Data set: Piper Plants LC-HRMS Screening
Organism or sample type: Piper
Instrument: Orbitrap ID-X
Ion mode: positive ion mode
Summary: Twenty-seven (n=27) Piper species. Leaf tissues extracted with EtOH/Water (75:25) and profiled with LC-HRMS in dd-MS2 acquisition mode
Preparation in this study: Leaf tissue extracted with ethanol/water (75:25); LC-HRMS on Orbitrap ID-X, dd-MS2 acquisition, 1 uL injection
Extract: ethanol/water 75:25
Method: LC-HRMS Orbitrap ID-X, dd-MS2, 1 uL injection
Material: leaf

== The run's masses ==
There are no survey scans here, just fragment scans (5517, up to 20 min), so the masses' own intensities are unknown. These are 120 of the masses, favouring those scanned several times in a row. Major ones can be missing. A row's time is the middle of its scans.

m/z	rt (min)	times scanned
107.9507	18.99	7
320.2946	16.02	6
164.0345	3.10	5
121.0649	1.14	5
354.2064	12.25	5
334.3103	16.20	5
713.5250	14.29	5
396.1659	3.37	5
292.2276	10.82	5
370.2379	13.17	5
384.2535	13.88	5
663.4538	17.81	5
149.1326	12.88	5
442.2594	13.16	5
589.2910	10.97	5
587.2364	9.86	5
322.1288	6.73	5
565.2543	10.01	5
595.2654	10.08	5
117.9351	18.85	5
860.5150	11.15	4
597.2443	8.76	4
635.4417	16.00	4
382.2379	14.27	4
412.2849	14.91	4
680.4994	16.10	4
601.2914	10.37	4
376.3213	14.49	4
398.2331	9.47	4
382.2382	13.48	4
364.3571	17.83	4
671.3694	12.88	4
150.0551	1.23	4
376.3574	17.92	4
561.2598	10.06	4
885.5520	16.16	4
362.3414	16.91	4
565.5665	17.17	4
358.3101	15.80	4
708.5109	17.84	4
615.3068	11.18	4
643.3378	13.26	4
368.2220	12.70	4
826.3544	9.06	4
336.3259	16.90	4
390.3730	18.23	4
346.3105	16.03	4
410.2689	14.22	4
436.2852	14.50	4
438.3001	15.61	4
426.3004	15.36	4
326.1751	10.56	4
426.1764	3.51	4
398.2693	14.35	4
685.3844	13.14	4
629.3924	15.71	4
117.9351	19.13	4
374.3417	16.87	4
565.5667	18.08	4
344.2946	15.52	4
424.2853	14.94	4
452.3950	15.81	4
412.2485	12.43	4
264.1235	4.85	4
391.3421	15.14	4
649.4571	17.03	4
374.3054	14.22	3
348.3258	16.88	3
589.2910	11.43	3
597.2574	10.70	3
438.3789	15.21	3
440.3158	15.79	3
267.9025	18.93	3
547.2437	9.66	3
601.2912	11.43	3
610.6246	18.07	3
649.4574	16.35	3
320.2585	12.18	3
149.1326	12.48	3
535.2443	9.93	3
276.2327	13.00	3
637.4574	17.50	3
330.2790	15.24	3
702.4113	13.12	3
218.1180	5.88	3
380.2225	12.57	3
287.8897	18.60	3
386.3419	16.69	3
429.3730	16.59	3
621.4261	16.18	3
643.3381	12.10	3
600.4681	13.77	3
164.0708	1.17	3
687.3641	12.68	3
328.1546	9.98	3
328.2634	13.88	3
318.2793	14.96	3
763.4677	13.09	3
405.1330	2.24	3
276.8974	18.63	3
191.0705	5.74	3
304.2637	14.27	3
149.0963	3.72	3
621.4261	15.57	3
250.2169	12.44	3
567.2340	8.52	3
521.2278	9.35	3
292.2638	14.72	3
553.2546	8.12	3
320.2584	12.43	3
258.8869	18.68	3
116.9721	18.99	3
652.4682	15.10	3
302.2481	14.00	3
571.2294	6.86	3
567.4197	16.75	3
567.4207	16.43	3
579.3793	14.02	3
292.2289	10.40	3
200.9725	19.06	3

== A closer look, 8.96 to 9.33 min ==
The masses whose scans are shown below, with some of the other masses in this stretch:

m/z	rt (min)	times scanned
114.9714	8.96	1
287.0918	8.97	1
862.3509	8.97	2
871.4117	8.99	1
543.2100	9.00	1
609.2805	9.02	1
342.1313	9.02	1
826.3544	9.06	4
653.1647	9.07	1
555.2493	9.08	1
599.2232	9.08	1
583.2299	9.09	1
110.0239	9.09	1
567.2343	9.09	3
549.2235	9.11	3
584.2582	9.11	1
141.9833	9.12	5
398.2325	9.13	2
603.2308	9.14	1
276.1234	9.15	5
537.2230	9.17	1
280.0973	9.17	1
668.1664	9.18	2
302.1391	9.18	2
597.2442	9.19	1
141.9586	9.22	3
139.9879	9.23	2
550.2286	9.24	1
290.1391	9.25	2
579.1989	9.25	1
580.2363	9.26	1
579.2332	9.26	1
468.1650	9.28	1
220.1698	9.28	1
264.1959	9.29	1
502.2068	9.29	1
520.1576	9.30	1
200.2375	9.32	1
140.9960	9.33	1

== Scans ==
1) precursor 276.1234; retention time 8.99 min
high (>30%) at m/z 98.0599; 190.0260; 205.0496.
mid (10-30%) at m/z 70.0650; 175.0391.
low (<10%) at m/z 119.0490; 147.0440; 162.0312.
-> Composition C15H18NO4+; not identified further.
Assigned peaks: 205.0496 C11H9O4+ (loss of C4H9N); 190.0260 C10H6O4+•; 175.0391 C10H7O3+; 147.0440 C9H7O2+; 98.0599 C5H8NO+; 70.0650 C4H8N+

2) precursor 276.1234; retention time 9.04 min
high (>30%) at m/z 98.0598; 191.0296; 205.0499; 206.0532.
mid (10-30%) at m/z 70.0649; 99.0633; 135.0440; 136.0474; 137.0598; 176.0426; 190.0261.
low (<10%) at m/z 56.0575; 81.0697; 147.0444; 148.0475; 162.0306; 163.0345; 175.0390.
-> Composition C15H18NO4+; not identified further. Some main peaks are unassigned, so the spectrum may be mixed.

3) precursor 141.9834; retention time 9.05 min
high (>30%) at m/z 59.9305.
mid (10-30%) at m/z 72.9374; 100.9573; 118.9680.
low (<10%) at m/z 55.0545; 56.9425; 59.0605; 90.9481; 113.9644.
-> Likely inorganic or metal-containing ion.

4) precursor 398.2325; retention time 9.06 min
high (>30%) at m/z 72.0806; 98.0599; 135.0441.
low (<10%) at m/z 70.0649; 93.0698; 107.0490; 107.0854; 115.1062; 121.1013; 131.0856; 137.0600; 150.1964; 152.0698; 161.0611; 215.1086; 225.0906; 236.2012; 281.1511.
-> Likely formula C24H31NO4 ([M+H]+, ion C24H32NO4+). Class: Benzodioxoles.
Assigned peaks: 236.2012 C15H26NO+; 225.0906 C15H13O2+; 137.0600 C8H9O2+; 135.0441 C8H7O2+; 131.0856 C10H11+; 121.1013 C9H13+; 107.0854 C8H11+; 107.0490 C7H7O+; 98.0599 C5H8NO+; 93.0698 C7H9+; 72.0806 C4H10N+; 70.0649 C4H8N+
Candidates for C24H31NO4 [M+H]+, with the chance of each: O=C(C=CC=CCCCCCCC1OC1c1ccc2c(c1)OCO2)N1CCCC1 (in silico) 4%; O=C(C=CC=CCCCCCC(O)C=Cc1ccc2c(c1)OCO2)N1CCCC1 (in silico) 3%; O=C(C=CC1OC1CCCCCCC=Cc1ccc2c(c1)OCO2)N1CCCC1 (in silico) 3%; O=C(C=CC=CC(O)CCCCCC=Cc1ccc2c(c1)OCO2)N1CCCC1 (in silico) 3%; none of these 87%

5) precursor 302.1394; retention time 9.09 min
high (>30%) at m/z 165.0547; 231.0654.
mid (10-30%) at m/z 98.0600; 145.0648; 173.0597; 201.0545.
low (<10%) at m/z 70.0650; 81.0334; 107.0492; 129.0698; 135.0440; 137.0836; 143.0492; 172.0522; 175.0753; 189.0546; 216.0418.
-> [M+H]+ of C17H19NO4; a weak lead is COc1cc2c(cc1C=CC=CC(=O)N1CCCC1)OCO2 or something close to it. Class: Benzodioxoles.
Assigned peaks: 231.0654 C13H11O4+ (loss of C4H9N); 201.0545 C12H9O3+; 189.0546 C11H9O3+; 173.0597 C11H9O2+; 165.0547 C9H9O3+; 145.0648 C10H9O+; 135.0440 C8H7O2+; 129.0698 C10H9+; 98.0600 C5H8NO+; 70.0650 C4H8N+
Candidates for C17H19NO4 [M+H]+, with the chance of each: COc1cc2c(cc1C=CC=CC(=O)N1CCCC1)OCO2 36%; none of these 64%

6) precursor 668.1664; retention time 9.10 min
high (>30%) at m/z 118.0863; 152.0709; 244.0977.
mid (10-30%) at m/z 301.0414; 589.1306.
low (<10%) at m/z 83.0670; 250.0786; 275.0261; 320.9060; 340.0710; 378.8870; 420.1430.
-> Low-mass fragments fit 152.0709 C8H10NO2+, 118.0863 C5H12NO2+.

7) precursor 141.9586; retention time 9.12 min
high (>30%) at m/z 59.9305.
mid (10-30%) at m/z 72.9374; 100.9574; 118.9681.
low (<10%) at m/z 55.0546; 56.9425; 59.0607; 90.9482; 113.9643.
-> Likely inorganic or metal-containing ion.

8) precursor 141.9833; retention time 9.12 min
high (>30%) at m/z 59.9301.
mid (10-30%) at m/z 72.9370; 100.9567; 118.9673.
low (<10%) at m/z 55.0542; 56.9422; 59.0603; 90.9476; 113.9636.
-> Likely inorganic or metal-containing ion.

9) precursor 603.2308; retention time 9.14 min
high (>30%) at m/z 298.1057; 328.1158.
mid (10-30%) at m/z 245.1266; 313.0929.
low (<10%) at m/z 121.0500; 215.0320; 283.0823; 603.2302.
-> Likely formula C31H36N2O9 ([M+Na]+, ion C31H36N2NaO9+).
Assigned peaks: 603.2302 C31H36N2NaO9+ precursor; 328.1158 C16H19NNaO5+; 313.0929 C15H16NNaO5+•; 298.1057 C15H17NNaO4+; 245.1266 C12H18N2NaO2+; 215.0320 C10H8NaO4+
Candidates for C31H36N2O9 [M+Na]+, with the chance of each: COc1cc2c(cc1C1C(C(=O)N3CCCC3)C(c3cc4c(c(OC)c3OC)OCO4)C1C(=O)N1CCCC1)OCO2 17%; COc1cc2c(cc1C1C(C(=O)N3CCCC3)C(c3cc4c(cc3OC)OCO4)C1C(=O)N1CCC(OC)C1)OCO2 5%; none of these 78%

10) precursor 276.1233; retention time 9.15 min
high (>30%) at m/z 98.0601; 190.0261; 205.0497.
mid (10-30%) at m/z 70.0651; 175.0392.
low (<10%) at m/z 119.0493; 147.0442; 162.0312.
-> Composition C15H18NO4+; not identified further.
Assigned peaks: 205.0497 C11H9O4+ (loss of C4H9N); 190.0261 C10H6O4+•; 175.0392 C10H7O3+; 147.0442 C9H7O2+; 98.0601 C5H8NO+; 70.0651 C4H8N+

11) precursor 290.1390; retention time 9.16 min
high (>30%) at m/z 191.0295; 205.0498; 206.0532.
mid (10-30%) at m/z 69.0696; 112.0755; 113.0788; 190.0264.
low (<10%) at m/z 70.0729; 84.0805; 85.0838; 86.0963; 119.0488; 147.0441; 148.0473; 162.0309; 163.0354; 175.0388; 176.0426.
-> Composition C16H20NO4+; not identified further. Some main peaks are unassigned, so the spectrum may be mixed.

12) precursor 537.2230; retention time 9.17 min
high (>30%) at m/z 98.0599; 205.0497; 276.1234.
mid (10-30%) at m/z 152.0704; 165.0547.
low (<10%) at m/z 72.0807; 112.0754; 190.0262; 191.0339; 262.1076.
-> Composition C29H33N2O8+; not identified further.
Assigned peaks: 276.1234 C15H18NO4+; 262.1076 C14H16NO4+; 205.0497 C11H9O4+; 191.0339 C10H7O4+; 165.0547 C9H9O3+; 152.0704 C8H10NO2+; 98.0599 C5H8NO+; 72.0807 C4H10N+

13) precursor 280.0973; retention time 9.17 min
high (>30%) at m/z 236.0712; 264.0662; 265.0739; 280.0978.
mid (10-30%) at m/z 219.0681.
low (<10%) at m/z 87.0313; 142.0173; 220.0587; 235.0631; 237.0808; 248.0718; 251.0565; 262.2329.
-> Likely formula C17H13NO3 ([M+H]+, ion C17H14NO3+).
Assigned peaks: 280.0978 C17H14NO3+ precursor; 265.0739 C16H11NO3+•; 264.0662 C16H10NO3+ (loss of CH4); 236.0712 C15H10NO2+ (loss of C2H4O); 219.0681 C15H9NO+•
Candidates for C17H13NO3 [M+H]+, with the chance of each: Aristolactam BII, COc1cc2c3c(cc4ccccc4c3c1OC)N=C2O 22%; COc1cc2ccnc3c2c(c1OC)-c1cc(O)ccc1-3 7%; COc1cc2ccnc3c2c(c1OC)-c1c(O)cccc1-3 4%; none of these 67%

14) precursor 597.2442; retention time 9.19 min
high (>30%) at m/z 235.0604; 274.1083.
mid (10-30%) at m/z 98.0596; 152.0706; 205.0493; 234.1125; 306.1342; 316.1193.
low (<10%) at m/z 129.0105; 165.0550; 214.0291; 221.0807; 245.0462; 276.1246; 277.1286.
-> Low-mass fragments fit 152.0706 C8H10NO2+, 98.0596 C5H8NO+.

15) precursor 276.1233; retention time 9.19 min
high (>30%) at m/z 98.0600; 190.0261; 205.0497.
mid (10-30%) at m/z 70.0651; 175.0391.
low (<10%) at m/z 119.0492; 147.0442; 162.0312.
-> Composition C15H18NO4+; not identified further.
Assigned peaks: 205.0497 C11H9O4+ (loss of C4H9N); 190.0261 C10H6O4+•; 175.0391 C10H7O3+; 147.0442 C9H7O2+; 119.0492 C8H7O+; 98.0600 C5H8NO+; 70.0651 C4H8N+

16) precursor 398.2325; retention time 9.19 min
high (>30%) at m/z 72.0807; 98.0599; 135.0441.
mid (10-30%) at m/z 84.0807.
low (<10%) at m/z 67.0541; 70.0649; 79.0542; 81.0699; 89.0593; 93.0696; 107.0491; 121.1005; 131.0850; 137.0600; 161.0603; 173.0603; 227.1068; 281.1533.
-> Likely formula C24H31NO4 ([M+H]+, ion C24H32NO4+). Class: Benzodioxoles.
Assigned peaks: 281.1533 C19H21O2+; 227.1068 C15H15O2+; 173.0603 C11H9O2+; 161.0603 C10H9O2+; 137.0600 C8H9O2+; 135.0441 C8H7O2+; 131.0850 C10H11+; 121.1005 C9H13+; 107.0491 C7H7O+; 98.0599 C5H8NO+; 93.0696 C7H9+; 84.0807 C5H10N+; 81.0699 C6H9+; 79.0542 C6H7+; 72.0807 C4H10N+; 70.0649 C4H8N+; 67.0541 C5H7+
Candidates for C24H31NO4 [M+H]+, with the chance of each: O=C(C=CC=CCCCCCCC1OC1c1ccc2c(c1)OCO2)N1CCCC1 (in silico) 4%; O=C(C=CC=CCCCCCC(O)C=Cc1ccc2c(c1)OCO2)N1CCCC1 (in silico) 3%; O=C(C=CC1OC1CCCCCCC=Cc1ccc2c(c1)OCO2)N1CCCC1 (in silico) 3%; O=C(C=CC=CC(O)CCCCCC=Cc1ccc2c(c1)OCO2)N1CCCC1 (in silico) 3%; none of these 87%

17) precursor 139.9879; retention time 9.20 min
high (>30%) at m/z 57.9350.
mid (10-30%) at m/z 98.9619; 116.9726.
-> Likely inorganic or metal-containing ion.

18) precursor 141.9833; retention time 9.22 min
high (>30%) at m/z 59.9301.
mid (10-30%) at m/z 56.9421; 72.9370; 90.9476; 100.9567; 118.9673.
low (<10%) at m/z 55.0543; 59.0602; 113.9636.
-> Likely inorganic or metal-containing ion.

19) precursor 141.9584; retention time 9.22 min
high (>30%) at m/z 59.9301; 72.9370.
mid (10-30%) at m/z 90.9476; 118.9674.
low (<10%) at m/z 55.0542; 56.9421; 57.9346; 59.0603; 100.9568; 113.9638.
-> Likely inorganic or metal-containing ion.

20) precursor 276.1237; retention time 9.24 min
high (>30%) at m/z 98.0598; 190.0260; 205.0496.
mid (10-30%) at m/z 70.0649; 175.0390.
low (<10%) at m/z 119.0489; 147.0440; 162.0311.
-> Composition C15H18NO4+; not identified further.
Assigned peaks: 205.0496 C11H9O4+ (loss of C4H9N); 190.0260 C10H6O4+•; 175.0390 C10H7O3+; 147.0440 C9H7O2+; 98.0598 C5H8NO+; 70.0649 C4H8N+

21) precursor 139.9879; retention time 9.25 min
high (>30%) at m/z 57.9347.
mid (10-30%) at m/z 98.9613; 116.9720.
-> Likely inorganic or metal-containing ion.

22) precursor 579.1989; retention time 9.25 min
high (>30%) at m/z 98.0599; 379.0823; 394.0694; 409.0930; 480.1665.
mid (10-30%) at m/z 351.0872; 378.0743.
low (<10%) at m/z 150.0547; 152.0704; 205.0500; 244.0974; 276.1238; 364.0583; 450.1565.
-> Low-mass fragments fit 152.0704 C8H10NO2+, 98.0599 C5H8NO+.

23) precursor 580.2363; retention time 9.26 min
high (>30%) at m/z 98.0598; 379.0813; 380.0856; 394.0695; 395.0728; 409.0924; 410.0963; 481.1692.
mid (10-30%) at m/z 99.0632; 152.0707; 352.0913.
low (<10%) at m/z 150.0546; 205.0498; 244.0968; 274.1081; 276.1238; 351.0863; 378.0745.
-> Low-mass fragments fit 152.0707 C8H10NO2+, 98.0598 C5H8NO+.

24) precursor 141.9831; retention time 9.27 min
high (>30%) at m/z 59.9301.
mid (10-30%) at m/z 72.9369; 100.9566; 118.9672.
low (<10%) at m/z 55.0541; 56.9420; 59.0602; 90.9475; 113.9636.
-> Likely inorganic or metal-containing ion.

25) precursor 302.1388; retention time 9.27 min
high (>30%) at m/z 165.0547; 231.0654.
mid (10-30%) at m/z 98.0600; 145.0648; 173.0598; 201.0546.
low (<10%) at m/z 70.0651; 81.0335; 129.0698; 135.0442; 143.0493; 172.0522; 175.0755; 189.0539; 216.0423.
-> [M+H]+ of C17H19NO4; a weak lead is COc1cc2c(cc1C=CC=CC(=O)N1CCCC1)OCO2 or something close to it.
Assigned peaks: 231.0654 C13H11O4+ (loss of C4H9N); 201.0546 C12H9O3+; 173.0598 C11H9O2+; 165.0547 C9H9O3+; 145.0648 C10H9O+; 135.0442 C8H7O2+; 98.0600 C5H8NO+
Candidates for C17H19NO4 [M+H]+, with the chance of each: COc1cc2c(cc1C=CC=CC(=O)N1CCCC1)OCO2 36%; none of these 64%

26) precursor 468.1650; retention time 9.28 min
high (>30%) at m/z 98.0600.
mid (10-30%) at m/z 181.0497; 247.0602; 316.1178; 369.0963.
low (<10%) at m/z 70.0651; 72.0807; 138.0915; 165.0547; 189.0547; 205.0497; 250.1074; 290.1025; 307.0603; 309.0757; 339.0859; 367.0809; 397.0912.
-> Likely metal adduct ion.

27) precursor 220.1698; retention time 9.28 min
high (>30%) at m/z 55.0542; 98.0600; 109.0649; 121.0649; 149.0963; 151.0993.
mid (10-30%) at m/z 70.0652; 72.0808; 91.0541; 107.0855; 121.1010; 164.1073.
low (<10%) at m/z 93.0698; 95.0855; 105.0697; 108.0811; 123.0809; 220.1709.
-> Likely formula C14H21NO ([M+H]+, ion C14H22NO+). Class: Pyrrolidines.
Assigned peaks: 220.1709 C14H22NO+ precursor; 164.1073 C10H14NO+ (loss of C4H8); 151.0993 C9H13NO+•; 149.0963 C10H13O+ (loss of C4H9N); 123.0809 C8H11O+ (loss of C6H11N); 121.1010 C9H13+ (loss of C5H9NO); 121.0649 C8H9O+ (loss of C6H13N); 109.0649 C7H9O+; 108.0811 C7H10N+; 107.0855 C8H11+; 105.0697 C8H9+; 98.0600 C5H8NO+; 95.0855 C7H11+; 93.0698 C7H9+; 91.0541 C7H7+; 72.0808 C4H10N+; 70.0652 C4H8N+; 55.0542 C4H7+

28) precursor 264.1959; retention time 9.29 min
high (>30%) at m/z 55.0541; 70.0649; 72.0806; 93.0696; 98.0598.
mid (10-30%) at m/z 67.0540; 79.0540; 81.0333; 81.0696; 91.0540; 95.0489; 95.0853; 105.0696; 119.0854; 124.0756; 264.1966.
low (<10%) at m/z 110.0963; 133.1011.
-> Composition C16H26NO2+; not identified further.
Assigned peaks: 264.1966 C16H26NO2+ precursor; 133.1011 C10H13+; 124.0756 C7H10NO+; 119.0854 C9H11+; 110.0963 C7H12N+; 105.0696 C8H9+; 98.0598 C5H8NO+; 95.0853 C7H11+; 95.0489 C6H7O+; 93.0696 C7H9+; 91.0540 C7H7+; 81.0696 C6H9+; 81.0333 C5H5O+; 79.0540 C6H7+; 72.0806 C4H10N+; 70.0649 C4H8N+; 67.0540 C5H7+; 55.0541 C4H7+

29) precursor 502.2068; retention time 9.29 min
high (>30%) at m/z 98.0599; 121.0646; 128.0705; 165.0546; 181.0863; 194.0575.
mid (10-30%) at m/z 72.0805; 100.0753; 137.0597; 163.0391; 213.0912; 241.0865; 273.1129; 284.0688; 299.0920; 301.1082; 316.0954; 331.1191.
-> Low-mass fragments fit 128.0705 C6H10NO2+, 121.0646 C8H9O+, 100.0753 C5H10NO+, 98.0599 C5H8NO+, 72.0805 C4H10N+.

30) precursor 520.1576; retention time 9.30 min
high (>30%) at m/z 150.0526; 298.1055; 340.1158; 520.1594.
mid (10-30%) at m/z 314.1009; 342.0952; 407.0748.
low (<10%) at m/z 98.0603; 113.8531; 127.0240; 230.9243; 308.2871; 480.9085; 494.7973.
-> Low-mass fragments fit 98.0603 C5H8NO+. Ranked ion formulas (unconfirmed): C26H27NNaO9+ 0.35.

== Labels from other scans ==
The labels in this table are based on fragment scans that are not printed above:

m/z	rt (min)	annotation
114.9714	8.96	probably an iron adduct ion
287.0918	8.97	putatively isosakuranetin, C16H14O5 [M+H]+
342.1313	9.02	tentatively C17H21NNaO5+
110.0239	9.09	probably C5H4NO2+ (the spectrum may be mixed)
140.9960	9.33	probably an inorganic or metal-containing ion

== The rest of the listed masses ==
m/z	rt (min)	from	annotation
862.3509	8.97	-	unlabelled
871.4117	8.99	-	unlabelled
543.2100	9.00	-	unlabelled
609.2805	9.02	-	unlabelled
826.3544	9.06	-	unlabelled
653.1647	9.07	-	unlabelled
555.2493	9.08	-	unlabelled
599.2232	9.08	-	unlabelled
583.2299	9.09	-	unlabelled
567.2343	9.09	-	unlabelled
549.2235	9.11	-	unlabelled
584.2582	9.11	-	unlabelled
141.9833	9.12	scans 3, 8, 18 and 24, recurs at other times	probably an inorganic or metal-containing ion (perhaps background, or a peak's tail)
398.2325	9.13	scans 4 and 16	probably C24H31NO4 [M+H]+
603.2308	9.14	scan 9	probably C31H36N2O9 [M+Na]+
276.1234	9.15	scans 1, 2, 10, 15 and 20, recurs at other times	C15H18NO4+ (perhaps background, or a peak's tail)
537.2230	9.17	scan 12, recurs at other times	C29H33N2O8+ (perhaps background, or a peak's tail)
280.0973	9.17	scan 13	probably C17H13NO3 [M+H]+
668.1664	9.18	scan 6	unlabelled
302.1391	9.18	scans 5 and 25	tentatively COc1cc2c(cc1C=CC=CC(=O)N1CCCC1)OCO2 or an isomer, C17H19NO4 [M+H]+
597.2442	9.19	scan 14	unlabelled
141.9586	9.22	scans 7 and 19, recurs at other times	probably an inorganic or metal-containing ion (perhaps background, or a peak's tail)
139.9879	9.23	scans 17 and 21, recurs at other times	probably an inorganic or metal-containing ion (perhaps background, or a peak's tail)
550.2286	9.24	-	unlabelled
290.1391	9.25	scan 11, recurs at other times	probably C16H20NO4+ (the spectrum may be mixed) (perhaps background, or a peak's tail)
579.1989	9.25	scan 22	unlabelled
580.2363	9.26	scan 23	unlabelled
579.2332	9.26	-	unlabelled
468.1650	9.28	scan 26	probably a metal adduct ion
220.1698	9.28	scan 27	probably C14H21NO [M+H]+
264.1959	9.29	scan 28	C16H26NO2+
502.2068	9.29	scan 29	unlabelled
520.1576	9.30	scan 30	unlabelled
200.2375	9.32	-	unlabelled